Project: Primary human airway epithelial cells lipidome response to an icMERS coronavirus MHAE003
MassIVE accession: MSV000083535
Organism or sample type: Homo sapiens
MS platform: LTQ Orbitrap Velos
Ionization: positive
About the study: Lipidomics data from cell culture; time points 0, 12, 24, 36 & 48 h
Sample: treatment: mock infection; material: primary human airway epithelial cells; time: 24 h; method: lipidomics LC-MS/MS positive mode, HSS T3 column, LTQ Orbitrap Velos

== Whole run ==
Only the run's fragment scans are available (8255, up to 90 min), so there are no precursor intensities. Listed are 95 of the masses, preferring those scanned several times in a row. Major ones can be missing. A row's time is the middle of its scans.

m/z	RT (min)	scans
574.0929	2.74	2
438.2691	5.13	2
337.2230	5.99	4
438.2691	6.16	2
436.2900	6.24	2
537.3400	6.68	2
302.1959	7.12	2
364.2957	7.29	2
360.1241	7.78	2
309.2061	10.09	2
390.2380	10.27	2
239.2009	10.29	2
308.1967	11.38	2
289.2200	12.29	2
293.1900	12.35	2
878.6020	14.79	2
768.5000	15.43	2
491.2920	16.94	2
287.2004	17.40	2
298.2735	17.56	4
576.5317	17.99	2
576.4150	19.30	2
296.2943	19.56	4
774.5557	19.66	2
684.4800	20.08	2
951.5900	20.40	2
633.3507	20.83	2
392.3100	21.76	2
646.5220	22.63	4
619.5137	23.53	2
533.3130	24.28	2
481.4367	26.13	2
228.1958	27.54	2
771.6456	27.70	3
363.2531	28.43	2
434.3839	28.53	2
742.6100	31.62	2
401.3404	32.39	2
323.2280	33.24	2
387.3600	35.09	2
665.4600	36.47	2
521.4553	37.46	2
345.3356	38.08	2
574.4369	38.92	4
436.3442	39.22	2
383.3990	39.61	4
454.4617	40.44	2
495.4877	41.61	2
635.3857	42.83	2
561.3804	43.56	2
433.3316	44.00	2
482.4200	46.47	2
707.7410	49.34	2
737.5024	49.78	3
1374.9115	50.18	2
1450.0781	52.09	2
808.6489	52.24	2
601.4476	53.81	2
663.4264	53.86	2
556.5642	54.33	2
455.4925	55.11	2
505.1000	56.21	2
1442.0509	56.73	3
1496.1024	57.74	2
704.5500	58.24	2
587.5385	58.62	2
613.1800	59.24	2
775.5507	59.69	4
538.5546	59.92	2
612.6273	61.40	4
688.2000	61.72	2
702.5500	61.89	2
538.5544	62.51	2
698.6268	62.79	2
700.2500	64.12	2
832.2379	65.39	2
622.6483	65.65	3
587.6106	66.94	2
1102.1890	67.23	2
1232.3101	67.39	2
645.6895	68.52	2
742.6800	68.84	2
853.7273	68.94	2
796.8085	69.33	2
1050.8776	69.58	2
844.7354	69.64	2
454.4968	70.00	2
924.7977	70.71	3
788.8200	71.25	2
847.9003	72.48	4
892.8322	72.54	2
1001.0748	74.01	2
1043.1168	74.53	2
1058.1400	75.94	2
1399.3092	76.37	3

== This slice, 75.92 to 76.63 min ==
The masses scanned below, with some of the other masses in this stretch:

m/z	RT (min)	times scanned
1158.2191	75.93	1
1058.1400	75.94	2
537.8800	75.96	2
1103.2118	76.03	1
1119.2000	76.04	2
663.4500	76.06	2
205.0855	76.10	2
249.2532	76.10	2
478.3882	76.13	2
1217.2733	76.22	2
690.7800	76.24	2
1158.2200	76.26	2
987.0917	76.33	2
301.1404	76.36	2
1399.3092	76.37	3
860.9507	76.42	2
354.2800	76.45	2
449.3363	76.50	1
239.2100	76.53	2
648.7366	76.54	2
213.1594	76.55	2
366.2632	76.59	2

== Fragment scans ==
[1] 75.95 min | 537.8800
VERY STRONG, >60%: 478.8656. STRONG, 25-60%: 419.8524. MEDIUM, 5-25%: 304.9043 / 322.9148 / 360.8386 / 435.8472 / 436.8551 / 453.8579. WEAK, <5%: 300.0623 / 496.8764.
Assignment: Likely inorganic or metal-containing ion. Estimated probability 0.80.

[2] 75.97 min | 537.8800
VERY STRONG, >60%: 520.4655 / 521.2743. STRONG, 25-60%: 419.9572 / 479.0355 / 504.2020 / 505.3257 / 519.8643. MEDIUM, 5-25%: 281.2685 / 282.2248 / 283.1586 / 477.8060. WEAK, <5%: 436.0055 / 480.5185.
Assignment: Likely inorganic or metal-containing ion. This scan alone may not settle the call. Estimated probability 0.78.

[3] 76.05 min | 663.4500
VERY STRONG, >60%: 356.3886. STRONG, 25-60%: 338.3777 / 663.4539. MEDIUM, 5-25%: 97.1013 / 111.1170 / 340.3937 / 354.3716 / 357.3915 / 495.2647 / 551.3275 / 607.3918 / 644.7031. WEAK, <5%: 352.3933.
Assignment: Best ion formula, uncertain: C42H64O4P+. This scan alone may not settle the call.

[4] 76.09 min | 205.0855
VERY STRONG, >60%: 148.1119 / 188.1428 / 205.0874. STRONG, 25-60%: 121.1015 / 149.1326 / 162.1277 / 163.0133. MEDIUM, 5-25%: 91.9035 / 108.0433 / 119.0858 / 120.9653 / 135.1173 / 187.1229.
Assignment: Composition C12H13O3+; not identified further. This scan alone may not settle the call.

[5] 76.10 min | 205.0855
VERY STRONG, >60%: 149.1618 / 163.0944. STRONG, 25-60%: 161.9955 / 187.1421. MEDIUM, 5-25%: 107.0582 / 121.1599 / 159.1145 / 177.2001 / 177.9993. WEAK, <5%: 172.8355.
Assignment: Composition C12H13O3+; not identified further. This scan alone may not settle the call. Some main peaks are unassigned, so the spectrum may be mixed.

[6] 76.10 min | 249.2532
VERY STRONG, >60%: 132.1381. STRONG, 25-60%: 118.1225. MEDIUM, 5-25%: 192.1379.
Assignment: By mass alone: 132.1381 C7H18NO+, 118.1225 C6H16NO+.

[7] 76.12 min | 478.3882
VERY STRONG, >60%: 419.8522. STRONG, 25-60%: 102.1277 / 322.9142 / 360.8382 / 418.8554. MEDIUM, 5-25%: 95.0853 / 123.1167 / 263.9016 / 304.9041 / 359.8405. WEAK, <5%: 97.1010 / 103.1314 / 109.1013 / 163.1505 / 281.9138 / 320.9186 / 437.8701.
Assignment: By mass alone: 123.1167 C9H15+, 102.1277 C6H16N+, 95.0853 C7H11+.

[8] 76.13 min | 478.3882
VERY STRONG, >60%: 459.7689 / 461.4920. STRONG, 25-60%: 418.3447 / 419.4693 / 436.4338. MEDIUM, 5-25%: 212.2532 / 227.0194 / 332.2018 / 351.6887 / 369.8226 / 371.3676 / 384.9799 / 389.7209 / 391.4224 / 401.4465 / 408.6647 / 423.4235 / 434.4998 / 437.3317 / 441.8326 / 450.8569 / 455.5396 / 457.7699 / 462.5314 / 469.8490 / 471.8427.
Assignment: Best ion formula, uncertain: C29H52NO4+.

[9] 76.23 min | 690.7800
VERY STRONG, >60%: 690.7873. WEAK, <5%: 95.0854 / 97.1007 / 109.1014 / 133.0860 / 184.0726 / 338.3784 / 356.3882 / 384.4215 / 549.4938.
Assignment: By mass alone: 109.1014 C8H13+, 97.1007 C7H13+, 95.0854 C7H11+.

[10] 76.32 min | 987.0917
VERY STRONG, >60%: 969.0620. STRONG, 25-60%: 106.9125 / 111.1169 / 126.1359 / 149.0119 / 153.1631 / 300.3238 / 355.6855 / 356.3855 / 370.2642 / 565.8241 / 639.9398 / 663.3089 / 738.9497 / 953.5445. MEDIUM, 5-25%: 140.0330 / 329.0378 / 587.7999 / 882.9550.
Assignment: By mass alone: 153.1631 C11H21+, 111.1169 C8H15+.

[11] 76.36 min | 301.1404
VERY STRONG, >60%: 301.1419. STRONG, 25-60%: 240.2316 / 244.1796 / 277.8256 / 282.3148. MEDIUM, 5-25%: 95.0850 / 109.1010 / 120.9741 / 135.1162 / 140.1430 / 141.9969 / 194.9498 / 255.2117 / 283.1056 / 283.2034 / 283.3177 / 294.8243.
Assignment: By mass alone: 140.1430 C9H18N+, 135.1162 C10H15+, 109.1010 C8H13+, 95.0850 C7H11+.

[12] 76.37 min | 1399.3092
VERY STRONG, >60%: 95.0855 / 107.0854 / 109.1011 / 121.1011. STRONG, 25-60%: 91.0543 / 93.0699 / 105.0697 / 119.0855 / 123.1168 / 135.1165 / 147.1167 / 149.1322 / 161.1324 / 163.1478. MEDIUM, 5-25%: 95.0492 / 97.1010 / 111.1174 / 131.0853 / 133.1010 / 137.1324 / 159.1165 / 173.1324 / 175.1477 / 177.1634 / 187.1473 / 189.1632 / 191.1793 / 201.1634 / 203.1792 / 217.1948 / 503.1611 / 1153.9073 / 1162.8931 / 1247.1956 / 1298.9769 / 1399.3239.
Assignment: By mass alone: 173.1324 C13H17+, 163.1478 C12H19+, 161.1324 C12H17+, 159.1165 C12H15+, 149.1322 C11H17+, 147.1167 C11H15+, 137.1324 C10H17+, 135.1165 C10H15+, 133.1010 C10H13+, 131.0853 C10H11+, 123.1168 C9H15+, 121.1011 C9H13+, 119.0855 C9H11+, 111.1174 C8H15+, 109.1011 C8H13+, 107.0854 C8H11+, 105.0697 C8H9+, 97.1010 C7H13+, 95.0855 C7H11+, 93.0699 C7H9+, 91.0543 C7H7+. Often a marker: 91.0543 (benzyl or tropylium); isomers are possible.

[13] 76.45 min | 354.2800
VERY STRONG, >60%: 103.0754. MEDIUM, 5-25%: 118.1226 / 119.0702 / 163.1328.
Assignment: By mass alone: 163.1328 C8H19O3+, 119.0702 C5H11O3+, 118.1226 C6H16NO+.

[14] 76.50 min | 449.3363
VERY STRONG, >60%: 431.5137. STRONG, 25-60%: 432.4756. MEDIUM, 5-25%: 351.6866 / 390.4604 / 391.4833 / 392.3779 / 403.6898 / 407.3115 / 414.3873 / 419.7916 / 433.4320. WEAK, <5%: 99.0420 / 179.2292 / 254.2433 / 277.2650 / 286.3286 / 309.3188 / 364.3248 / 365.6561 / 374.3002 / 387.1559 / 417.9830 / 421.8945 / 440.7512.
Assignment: Best ion formula, uncertain: C26H45N2O4+. This scan alone may not settle the call. Some main peaks are unassigned, so the spectrum may be mixed.

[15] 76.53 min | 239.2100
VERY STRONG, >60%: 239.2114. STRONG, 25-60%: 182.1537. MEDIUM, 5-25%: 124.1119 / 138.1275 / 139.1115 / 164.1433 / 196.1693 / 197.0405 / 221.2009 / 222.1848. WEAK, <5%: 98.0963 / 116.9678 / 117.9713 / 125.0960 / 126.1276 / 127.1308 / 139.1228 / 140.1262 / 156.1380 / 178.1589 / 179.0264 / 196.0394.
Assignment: C14H27N2O+; most likely C14H26N2O as [M+H]+. No structure assigned. Estimated probability 0.71.
Assigned peaks: 98.0963 C6H12N+; 124.1119 C8H14N+; 125.0960 C8H13O+; 126.1276 C8H16N+; 138.1275 C9H16N+; 139.1115 C9H15O+; 139.1228 C8H15N2+; 164.1433 C11H18N+ loss of C3H9NO; 178.1589 C12H20N+ loss of C2H7NO; 182.1537 C11H20NO+ loss of C3H7N; 196.1693 C12H22NO+ loss of C2H5N; 221.2009 C14H25N2+ loss of H2O; 222.1848 C14H24NO+ loss of NH3; 239.2114 C14H27N2O+ precursor

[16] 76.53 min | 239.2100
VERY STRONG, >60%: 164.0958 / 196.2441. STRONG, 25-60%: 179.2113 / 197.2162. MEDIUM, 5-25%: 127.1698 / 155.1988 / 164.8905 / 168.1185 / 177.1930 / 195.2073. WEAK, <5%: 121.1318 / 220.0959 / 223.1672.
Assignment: Composition C14H27N2O+; not identified further. This scan alone may not settle the call. Some main peaks are unassigned, so the spectrum may be mixed.

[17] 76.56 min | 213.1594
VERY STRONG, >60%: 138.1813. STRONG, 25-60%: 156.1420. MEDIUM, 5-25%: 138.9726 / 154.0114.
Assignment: Best ion formula, uncertain: C11H21N2O2+. Some main peaks are unassigned, so the spectrum may be mixed.

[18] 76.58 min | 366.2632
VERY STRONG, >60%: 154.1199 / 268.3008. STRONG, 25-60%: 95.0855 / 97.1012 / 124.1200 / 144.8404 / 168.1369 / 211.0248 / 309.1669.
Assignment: Best ion formula, uncertain: C21H36NO4+. This scan alone may not settle the call.

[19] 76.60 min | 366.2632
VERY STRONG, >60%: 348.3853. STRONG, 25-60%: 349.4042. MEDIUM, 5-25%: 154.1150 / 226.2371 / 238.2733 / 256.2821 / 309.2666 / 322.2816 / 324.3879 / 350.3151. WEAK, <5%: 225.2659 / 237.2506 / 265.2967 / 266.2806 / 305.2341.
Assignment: Best ion formula, uncertain: C21H36NO4+. This scan alone may not settle the call. Some main peaks are unassigned, so the spectrum may be mixed.

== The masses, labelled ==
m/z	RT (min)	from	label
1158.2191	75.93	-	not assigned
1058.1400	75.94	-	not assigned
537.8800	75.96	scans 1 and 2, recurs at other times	probably an inorganic or metal-containing ion (perhaps background, or a peak's tail)
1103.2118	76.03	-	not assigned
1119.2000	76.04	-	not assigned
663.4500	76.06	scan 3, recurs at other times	tentatively C42H64O4P+ (perhaps background, or a peak's tail)
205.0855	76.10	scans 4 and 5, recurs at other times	probably C12H13O3+ (perhaps background, or a peak's tail)
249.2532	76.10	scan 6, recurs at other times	not assigned (perhaps background, or a peak's tail)
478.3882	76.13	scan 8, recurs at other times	tentatively C29H52NO4+ (perhaps background, or a peak's tail)
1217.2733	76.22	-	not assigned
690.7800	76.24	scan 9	not assigned
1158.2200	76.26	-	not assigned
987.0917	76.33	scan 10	not assigned
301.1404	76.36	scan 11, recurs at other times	not assigned (perhaps background, or a peak's tail)
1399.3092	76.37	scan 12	not assigned
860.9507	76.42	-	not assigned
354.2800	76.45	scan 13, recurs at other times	not assigned (perhaps background, or a peak's tail)
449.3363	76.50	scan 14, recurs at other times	tentatively C26H45N2O4+ (the spectrum may be mixed) (perhaps background, or a peak's tail)
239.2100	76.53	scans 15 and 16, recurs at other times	probably C14H26N2O [M+H]+ (perhaps background, or a peak's tail)
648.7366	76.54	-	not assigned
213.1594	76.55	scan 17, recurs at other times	tentatively C11H21N2O2+ (the spectrum may be mixed) (perhaps background, or a peak's tail)
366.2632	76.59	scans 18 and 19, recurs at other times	tentatively C21H36NO4+ (perhaps background, or a peak's tail)